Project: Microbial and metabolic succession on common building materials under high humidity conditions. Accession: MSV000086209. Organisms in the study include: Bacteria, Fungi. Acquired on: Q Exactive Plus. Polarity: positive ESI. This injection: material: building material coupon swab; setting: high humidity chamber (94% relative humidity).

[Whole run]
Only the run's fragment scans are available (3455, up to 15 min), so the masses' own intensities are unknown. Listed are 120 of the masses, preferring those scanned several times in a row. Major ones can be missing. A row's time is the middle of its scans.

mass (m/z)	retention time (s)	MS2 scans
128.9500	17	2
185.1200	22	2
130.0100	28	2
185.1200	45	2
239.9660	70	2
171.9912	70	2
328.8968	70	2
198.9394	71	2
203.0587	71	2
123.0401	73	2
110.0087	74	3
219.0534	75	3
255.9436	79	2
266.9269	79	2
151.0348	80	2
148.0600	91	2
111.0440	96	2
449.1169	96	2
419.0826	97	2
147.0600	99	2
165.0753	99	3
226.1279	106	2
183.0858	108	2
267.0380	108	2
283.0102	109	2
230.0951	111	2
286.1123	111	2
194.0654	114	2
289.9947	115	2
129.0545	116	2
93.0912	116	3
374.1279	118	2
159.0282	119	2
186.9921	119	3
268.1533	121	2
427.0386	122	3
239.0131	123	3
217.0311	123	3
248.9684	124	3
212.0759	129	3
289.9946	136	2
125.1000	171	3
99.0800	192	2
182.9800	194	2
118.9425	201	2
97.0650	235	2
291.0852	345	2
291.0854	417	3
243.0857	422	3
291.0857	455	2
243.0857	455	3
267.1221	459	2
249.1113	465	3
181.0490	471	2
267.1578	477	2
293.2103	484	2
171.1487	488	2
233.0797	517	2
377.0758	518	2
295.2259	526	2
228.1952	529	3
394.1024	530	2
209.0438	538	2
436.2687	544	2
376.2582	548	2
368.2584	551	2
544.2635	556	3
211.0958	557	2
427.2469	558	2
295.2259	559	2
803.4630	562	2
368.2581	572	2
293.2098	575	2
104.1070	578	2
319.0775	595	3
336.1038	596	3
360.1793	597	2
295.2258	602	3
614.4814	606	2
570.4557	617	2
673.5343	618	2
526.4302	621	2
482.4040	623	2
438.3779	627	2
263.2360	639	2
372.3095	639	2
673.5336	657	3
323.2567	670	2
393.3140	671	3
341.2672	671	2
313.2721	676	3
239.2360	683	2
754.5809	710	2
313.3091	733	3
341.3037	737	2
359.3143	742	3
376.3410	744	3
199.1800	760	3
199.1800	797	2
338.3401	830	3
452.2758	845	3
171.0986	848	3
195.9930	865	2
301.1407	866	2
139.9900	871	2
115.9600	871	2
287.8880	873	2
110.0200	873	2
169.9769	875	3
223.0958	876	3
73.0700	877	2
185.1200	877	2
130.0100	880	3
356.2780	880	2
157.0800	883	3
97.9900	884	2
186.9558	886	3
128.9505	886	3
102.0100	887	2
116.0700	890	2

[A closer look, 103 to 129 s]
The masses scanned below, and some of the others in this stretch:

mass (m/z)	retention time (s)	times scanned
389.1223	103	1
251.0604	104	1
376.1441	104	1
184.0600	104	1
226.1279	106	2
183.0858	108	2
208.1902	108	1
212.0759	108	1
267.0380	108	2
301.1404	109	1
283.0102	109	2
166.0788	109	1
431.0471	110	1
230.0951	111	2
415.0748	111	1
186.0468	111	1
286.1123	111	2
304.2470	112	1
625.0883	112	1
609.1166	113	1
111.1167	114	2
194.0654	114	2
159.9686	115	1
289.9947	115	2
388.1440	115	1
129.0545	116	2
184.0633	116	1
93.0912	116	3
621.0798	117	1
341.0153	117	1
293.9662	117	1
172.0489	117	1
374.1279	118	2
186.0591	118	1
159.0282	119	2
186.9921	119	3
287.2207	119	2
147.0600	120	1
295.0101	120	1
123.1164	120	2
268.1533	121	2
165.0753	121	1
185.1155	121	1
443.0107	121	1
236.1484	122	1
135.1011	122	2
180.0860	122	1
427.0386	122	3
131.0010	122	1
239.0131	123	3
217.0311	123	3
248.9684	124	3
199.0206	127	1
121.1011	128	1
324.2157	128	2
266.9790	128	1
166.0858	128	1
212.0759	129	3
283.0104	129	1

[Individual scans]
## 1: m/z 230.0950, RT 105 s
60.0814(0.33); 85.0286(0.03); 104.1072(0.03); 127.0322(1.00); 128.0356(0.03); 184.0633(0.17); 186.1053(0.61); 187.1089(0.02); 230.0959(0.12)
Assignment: Composition C9H16N3O2S+; not identified further. Estimated probability 1.00.
Fragment ions:
60.0814 C3H10N+
127.0322 C5H7N2S+
186.1053 C8H16N3S+ (loss of CO2)
230.0959 precursor

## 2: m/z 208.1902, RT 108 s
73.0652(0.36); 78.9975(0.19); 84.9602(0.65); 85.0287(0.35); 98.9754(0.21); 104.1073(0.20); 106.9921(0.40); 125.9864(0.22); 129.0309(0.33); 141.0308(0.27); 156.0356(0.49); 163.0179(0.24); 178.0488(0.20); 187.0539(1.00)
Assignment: Tentative composition C10H26NO3+. A better scan would help confirm this. Much of the strong signal is not assigned to this ion.

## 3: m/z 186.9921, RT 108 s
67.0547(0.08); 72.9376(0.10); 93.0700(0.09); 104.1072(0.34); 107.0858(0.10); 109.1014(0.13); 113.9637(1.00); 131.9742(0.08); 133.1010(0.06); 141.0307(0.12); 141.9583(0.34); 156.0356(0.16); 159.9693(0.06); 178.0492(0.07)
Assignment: Likely iron adduct ion: FeC5H9NO3+. Estimated probability 0.86.

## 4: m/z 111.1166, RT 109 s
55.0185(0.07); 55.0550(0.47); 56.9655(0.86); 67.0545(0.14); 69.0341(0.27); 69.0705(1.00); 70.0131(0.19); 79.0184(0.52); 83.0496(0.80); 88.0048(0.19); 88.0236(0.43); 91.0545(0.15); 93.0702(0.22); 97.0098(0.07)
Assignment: Tentative composition C8H15+. Much of the strong signal is not assigned to this ion.

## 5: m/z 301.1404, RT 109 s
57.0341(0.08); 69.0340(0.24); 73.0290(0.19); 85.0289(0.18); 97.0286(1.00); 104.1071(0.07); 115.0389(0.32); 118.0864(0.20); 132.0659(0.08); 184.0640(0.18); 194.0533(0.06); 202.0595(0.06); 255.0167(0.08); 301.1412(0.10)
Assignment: Tentatively Dibutyl phthalate, CCCCOC(=O)c1ccccc1C(=O)OCCCC or a related isomer (C16H22O4, [M+Na]+). Estimated probability 0.62. Class: Benzene and substituted derivatives. This ion alone may not settle the call.
Fragment ions:
57.0341 C3H5O+
69.0340 C4H5O+
73.0290 C3H5O2+
85.0289 C4H5O2+
97.0286 C5H5O2+
115.0389 C5H7O3+
301.1412 precursor

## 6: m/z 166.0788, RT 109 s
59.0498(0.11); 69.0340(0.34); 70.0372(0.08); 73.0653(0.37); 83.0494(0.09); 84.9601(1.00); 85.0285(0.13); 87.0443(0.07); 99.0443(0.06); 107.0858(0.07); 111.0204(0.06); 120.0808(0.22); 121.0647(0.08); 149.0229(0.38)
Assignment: No formula scored well. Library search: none.

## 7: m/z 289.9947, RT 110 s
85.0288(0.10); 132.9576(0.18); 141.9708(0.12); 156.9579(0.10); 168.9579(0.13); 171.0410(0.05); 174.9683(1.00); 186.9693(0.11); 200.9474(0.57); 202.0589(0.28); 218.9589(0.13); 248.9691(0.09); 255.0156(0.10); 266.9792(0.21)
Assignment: Reads as inorganic or metal-containing ion. Estimated probability 0.80.

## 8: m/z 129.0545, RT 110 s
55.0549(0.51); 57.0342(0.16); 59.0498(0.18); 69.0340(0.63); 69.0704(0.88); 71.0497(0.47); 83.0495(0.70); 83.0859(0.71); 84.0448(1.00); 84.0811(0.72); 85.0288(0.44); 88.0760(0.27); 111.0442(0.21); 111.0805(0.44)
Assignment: Precursor loses H2O to 111.0442, CH2O2 to 83.0495, C2H4O2 to 69.0340, C2H2O3 to 55.0549. By mass alone: 111.0442 C6H7O2+, 85.0288 C4H5O2+, 84.0448 C4H6NO+, 83.0495 C5H7O+, 71.0497 C4H7O+, 69.0704 C5H9+, 69.0340 C4H5O+, 59.0498 C3H7O+, 57.0342 C3H5O+, 55.0549 C4H7+. Often a marker: 84.0448 (glutamate or glutamine fragment); isomers are possible. No formula scored well. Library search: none.

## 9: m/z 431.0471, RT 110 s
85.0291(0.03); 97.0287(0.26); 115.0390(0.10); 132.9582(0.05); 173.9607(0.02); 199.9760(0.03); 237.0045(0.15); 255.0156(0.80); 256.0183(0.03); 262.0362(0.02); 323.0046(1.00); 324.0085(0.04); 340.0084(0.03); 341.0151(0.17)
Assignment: Precursor loses C6H8O6 to 255.0156. By mass alone: 115.0390 C5H7O3+, 97.0287 C5H5O2+. Formula candidates: C18H15N4O5S2+ 0.15. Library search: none.

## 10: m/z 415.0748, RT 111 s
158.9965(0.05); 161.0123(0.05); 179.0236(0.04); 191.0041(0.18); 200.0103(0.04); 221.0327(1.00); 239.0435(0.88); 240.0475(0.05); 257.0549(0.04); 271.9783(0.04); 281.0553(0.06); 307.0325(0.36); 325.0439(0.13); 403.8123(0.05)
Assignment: Precursor loses C6H8O6 to 239.0435. Formula candidates: C15H21NaO10P+ 0.48. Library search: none.

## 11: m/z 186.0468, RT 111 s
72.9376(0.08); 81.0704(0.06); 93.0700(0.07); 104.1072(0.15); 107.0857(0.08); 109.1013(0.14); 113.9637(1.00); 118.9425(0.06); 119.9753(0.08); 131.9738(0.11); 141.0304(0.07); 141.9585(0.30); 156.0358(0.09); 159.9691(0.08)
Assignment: No formula scored well. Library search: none.

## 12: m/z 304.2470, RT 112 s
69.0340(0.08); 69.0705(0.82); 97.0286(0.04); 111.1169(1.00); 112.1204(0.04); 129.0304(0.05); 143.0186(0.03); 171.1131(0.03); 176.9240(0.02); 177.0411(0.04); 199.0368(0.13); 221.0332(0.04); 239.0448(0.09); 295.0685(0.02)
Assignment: Tentatively 2,2,4-Trimethyl-1,3-pentadienol diisobutyrate, CC(C)C(=O)OCC(C)(C)C(OC(=O)C(C)C)C(C)C or a related isomer (C16H30O4, [M+NH4]+). Estimated probability 0.64.
Fragment ions:
69.0340 C4H5O+
69.0705 C5H9+
97.0286 C5H5O2+
111.1169 C8H15+
Structure candidates for C16H30O4 [M+NH4]+, most likely first:
0.25 2,2,4-Trimethyl-1,3-pentadienol diisobutyrate, CC(C)C(=O)OCC(C)(C)C(OC(=O)C(C)C)C(C)C
0.05 2,4,4-trimethylpentane-1,3-diyl bis(2-methylpropanoate), CC(C)C(=O)OCC(C)C(OC(=O)C(C)C)C(C)(C)C
0.04 (3-butanoyloxy-2,2,4-trimethylpentyl) butanoate, CCCC(=O)OCC(C)(C)C(OC(=O)CCC)C(C)C
0.66 something else

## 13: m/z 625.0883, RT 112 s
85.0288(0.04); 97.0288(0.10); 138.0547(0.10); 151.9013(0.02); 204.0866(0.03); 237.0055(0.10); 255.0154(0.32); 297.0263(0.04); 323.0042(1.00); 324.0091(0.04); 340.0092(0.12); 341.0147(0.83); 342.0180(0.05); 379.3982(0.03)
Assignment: By mass alone: 138.0547 C7H8NO2+, 97.0288 C5H5O2+. No formula scored well. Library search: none.

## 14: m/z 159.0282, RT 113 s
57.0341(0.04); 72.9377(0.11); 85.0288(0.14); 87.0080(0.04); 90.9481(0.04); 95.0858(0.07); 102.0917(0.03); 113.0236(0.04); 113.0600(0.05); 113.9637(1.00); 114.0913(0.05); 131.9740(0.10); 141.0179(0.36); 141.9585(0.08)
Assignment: Likely formula C6H6O5 ([M+H]+, ion C6H7O5+). Much of the strong signal is not assigned to this ion.

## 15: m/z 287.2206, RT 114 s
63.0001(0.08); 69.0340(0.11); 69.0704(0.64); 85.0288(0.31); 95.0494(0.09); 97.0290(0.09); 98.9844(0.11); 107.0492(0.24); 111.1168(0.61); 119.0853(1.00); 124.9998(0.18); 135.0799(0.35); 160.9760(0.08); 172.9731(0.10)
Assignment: Likely 2,2,4-Trimethyl-1,3-pentadienol diisobutyrate, CC(C)C(=O)OCC(C)(C)C(OC(=O)C(C)C)C(C)C (C16H30O4, [M+H]+). Estimated probability 0.78.
Fragment ions:
69.0340 C4H5O+
69.0704 C5H9+
85.0288 C4H5O2+
95.0494 C6H7O+
97.0290 C5H5O2+
107.0492 C7H7O+
111.1168 C8H15+
119.0853 C9H11+
135.0799 C9H11O+
Structure candidates for C16H30O4 [M+H]+, most likely first:
0.78 2,2,4-Trimethyl-1,3-pentadienol diisobutyrate, CC(C)C(=O)OCC(C)(C)C(OC(=O)C(C)C)C(C)C
0.22 something else

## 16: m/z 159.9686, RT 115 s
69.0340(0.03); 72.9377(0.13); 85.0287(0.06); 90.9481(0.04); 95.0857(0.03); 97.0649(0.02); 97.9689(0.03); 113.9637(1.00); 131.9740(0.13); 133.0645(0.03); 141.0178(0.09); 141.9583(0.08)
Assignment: Likely iron adduct ion: FeC3H6NO3+. Estimated probability 0.97.

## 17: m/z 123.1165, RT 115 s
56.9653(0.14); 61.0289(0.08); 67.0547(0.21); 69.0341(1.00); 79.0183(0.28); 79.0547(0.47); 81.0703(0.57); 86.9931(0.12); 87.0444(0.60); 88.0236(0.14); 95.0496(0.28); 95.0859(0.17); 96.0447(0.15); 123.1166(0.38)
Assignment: Tentative composition C9H15+.

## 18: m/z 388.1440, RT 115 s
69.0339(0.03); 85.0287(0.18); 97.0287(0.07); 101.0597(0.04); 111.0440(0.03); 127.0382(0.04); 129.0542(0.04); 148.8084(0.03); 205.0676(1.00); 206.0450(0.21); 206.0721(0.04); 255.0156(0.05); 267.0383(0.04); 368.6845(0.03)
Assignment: Tentative composition C13H26NO12+. Much of the strong signal is not assigned to this ion.

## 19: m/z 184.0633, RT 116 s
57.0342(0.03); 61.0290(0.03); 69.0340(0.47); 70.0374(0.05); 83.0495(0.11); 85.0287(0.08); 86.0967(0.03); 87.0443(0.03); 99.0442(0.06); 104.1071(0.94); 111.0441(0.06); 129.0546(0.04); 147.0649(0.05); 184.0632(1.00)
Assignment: Tentative composition C5H14NO4S+. Estimated probability 0.83.
Fragment ions:
69.0340 C4H5O+
83.0495 C5H7O+
85.0287 C4H5O2+
99.0442 C5H7O2+
104.1071 C5H14NO+ (loss of SO3)
184.0632 precursor

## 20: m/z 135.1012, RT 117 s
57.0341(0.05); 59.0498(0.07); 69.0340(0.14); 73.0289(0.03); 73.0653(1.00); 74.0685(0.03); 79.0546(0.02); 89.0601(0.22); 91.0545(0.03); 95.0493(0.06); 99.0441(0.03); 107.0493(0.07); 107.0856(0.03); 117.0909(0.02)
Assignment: Likely 2-(2-Ethoxyethoxy)ethanol, CCOCCOCCO (C6H14O3, [M+H]+). Estimated probability 0.77.
Fragment ions:
57.0341 C3H5O+
59.0498 C3H7O+ (loss of C3H8O2)
69.0340 C4H5O+
73.0653 C4H9O+ (loss of C2H6O2)
89.0601 C4H9O2+ (loss of C2H6O)
Structure candidates for C6H14O3 [M+H]+, most likely first:
0.77 2-(2-Ethoxyethoxy)ethanol, CCOCCOCCO
0.23 something else

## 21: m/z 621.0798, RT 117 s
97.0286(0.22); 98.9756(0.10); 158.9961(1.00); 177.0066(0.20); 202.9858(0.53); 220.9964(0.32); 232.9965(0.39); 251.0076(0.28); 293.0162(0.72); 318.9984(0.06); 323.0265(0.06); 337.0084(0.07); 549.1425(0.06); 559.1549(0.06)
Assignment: By mass alone: 97.0286 C5H5O2+. No formula scored well. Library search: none.

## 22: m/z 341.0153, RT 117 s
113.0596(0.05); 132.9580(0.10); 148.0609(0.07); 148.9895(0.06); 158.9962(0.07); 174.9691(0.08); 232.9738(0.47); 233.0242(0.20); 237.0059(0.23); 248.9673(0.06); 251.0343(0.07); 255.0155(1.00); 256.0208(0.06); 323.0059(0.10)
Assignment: Precursor loses C3H2O3 to 255.0155. Formula candidates: C12H10N2O8P+ 0.56. Top candidate: [M+H]+ of C12H9N2O8P. Assuming C12H10N2O8P+: assigned ions: 323.0059 C12H8N2O7P+, 255.0155 C9H8N2O5P+, 237.0059 C9H6N2O4P+, 158.9962 C4H4N2O3P+. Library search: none.

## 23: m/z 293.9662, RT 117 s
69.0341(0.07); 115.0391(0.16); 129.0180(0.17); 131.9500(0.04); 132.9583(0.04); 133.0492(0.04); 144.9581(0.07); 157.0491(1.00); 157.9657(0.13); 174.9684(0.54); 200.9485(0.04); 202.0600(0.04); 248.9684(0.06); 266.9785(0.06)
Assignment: By mass alone: 69.0341 C4H5O+. No formula scored well. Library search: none.

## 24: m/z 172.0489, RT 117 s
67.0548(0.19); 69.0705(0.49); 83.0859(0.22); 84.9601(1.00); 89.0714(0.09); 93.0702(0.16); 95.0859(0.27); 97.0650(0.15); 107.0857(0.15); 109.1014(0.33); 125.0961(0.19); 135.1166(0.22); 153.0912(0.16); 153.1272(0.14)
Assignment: By mass alone: 93.0702 C7H9+, 89.0714 C3H9N2O+, 67.0548 C5H7+. No formula scored well. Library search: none.

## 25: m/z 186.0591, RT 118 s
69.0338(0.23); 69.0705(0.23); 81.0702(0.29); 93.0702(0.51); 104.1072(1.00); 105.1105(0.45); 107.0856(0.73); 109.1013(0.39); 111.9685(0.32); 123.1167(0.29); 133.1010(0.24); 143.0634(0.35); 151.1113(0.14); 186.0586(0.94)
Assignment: By mass alone: 107.0856 C8H11+, 93.0702 C7H9+, 81.0702 C6H9+, 69.0705 C5H9+, 69.0338 C4H5O+. No formula scored well. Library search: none.

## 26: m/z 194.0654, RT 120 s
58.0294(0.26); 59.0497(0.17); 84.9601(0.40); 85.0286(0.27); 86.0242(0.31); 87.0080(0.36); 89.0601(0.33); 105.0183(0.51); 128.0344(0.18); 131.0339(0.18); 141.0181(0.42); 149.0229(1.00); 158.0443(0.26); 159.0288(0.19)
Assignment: Composition C6H12NO6+; not identified further. Estimated probability 0.98.
Fragment ions:
58.0294 C2H4NO+
59.0497 C3H7O+
85.0286 C4H5O2+
86.0242 C3H4NO2+
87.0080 C3H3O3+
89.0601 C4H9O2+
105.0183 C3H5O4+ (loss of C3H7NO2)
128.0344 C5H6NO3+
131.0339 C5H7O4+ (loss of CH5NO2)
141.0181 C6H5O4+ (loss of 2 H2O + NH3)
158.0443 C6H8NO4+ (loss of 2 H2O)
159.0288 C6H7O5+ (loss of H2O + NH3)
Structure candidates for C6H11NO6 [M+H]+, most likely first:
0.24 NC1(C(=O)O)OC(CO)C(O)C1O
0.11 2,3,4-trihydroxy-5-(hydroxymethyl)oxolane-2-carboxamide, NC(=O)C1(O)OC(CO)C(O)C1O
0.65 something else

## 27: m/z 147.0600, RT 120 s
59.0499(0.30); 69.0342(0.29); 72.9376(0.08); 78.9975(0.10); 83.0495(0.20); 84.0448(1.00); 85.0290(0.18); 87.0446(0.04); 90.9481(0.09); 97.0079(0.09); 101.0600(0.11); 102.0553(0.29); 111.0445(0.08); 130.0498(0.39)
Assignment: Precursor loses C5H8 to 78.9975. By mass alone: 84.0448 C4H6NO+, 83.0495 C5H7O+, 69.0342 C4H5O+. Often a marker: 84.0448 (glutamate or glutamine fragment); isomers are possible. No formula scored well. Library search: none.

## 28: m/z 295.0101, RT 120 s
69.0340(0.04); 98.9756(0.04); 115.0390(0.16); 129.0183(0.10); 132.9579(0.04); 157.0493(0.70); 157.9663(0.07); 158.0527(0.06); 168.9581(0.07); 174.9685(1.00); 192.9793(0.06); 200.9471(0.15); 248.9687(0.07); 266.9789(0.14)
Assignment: Precursor loses C2H4 to 266.9789. By mass alone: 129.0183 C5H5O4+, 115.0390 C5H7O3+. No formula scored well. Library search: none.

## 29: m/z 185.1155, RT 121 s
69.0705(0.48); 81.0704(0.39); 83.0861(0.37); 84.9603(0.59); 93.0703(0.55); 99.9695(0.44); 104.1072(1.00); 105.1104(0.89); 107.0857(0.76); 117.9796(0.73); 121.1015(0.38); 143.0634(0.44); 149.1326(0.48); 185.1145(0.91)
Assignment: By mass alone: 107.0857 C8H11+, 104.1072 C5H14NO+. Often a marker: 104.1072 (choline); isomers are possible. No formula scored well. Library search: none.

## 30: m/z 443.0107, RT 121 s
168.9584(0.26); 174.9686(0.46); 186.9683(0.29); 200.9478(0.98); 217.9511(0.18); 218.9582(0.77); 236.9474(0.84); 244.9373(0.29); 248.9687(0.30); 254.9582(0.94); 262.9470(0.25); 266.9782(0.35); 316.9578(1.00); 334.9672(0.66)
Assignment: Reads as inorganic or metal-containing ion. Estimated probability 0.80.

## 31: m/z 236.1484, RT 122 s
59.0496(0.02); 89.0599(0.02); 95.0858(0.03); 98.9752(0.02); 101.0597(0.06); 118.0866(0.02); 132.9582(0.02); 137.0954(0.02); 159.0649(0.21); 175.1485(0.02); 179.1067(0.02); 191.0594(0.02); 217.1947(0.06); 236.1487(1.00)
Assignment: Likely formula C10H22NO5 ([M]+, ion C10H22NO5+). A better scan would help confirm this. Estimated probability 0.85.
Fragment ions:
59.0496 C3H7O+
89.0599 C4H9O2+
95.0858 C7H11+
101.0597 C5H9O2+
118.0866 C5H12NO2+
137.0954 C9H13O+
159.0649 C7H11O4+
236.1487 precursor
Structure candidates for C10H22NO5 [M]+, most likely first:
0.16 C[N+](C)(C)CC(=O)OCC(CO)(CO)CO (in silico)
0.84 something else

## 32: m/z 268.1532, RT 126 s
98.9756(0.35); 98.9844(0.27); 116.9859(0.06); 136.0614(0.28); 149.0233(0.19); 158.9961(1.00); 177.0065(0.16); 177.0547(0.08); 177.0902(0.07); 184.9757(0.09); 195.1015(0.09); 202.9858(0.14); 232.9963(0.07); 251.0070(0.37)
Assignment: Tentative composition C14H22NO4+. A better scan would help confirm this. Much of the strong signal is not assigned to this ion.

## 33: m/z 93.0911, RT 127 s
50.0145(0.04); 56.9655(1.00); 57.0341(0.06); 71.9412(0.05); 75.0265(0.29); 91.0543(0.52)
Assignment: No formula scored well. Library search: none.

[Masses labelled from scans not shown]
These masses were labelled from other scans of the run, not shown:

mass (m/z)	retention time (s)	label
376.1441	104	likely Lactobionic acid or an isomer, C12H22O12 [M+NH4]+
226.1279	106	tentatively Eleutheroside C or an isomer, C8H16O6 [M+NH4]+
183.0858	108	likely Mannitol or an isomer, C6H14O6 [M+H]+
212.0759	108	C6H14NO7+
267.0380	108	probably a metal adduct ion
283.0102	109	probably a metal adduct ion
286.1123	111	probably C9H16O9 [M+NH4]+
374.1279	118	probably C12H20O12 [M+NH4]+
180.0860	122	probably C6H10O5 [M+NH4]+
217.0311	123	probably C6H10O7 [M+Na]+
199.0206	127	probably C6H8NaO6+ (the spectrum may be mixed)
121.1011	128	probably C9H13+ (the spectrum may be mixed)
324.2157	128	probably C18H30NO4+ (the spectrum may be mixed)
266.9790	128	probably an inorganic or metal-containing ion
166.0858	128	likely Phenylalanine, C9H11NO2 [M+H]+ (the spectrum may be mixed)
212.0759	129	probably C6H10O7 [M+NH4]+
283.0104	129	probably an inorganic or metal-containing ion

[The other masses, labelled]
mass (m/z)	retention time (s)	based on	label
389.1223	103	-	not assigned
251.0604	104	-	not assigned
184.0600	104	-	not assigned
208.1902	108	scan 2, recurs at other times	tentatively C10H26NO3+ (the spectrum may be mixed) (perhaps background, or a peak's tail)
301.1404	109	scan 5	tentatively Dibutyl phthalate or an isomer, C16H22O4 [M+Na]+, usually a lab contaminant
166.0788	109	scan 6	not assigned
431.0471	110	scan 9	not assigned
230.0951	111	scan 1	C9H16N3O2S+
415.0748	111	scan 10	not assigned
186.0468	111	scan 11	not assigned
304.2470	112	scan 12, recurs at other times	tentatively 2,2,4-Trimethyl-1,3-pentadienol diisobutyrate or an isomer, C16H30O4 [M+NH4]+, usually a lab contaminant (perhaps background, or a peak's tail)
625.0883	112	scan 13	not assigned
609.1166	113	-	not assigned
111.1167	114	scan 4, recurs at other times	tentatively C8H15+ (the spectrum may be mixed) (perhaps background, or a peak's tail)
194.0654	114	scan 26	C6H12NO6+
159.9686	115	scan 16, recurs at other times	probably an iron adduct ion (perhaps background, or a peak's tail)
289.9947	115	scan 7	probably an inorganic or metal-containing ion
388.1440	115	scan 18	tentatively C13H26NO12+ (the spectrum may be mixed)
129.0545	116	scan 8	not assigned
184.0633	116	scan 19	tentatively C5H14NO4S+
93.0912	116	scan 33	not assigned
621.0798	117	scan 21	not assigned
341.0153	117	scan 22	not assigned
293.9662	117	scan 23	not assigned
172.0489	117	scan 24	not assigned
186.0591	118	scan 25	not assigned
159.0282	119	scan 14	probably C6H6O5 [M+H]+ (the spectrum may be mixed)
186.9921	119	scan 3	probably an iron adduct ion
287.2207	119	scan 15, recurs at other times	likely 2,2,4-Trimethyl-1,3-pentadienol diisobutyrate, C16H30O4 [M+H]+, usually a lab contaminant (perhaps background, or a peak's tail)
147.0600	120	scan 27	not assigned
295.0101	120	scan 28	not assigned
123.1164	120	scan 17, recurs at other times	tentatively C9H15+ (perhaps background, or a peak's tail)
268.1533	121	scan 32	tentatively C14H22NO4+ (the spectrum may be mixed)
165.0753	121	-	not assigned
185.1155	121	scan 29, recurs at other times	not assigned (perhaps background, or a peak's tail)
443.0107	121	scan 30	probably an inorganic or metal-containing ion
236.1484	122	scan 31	probably C10H22NO5 [M]+
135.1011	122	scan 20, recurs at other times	likely 2-(2-Ethoxyethoxy)ethanol, C6H14O3 [M+H]+, usually a lab contaminant (perhaps background, or a peak's tail)
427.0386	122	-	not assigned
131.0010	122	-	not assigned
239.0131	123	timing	probably [M+2Na-H]+ of the molecule that gives 217.0311 (C6H10O7)
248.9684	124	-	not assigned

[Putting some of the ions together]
- At 123 s, 2 masses probably come from one molecule, C6H10O7: 217.0311 [M+Na]+ and 239.0131 [M+2Na-H]+.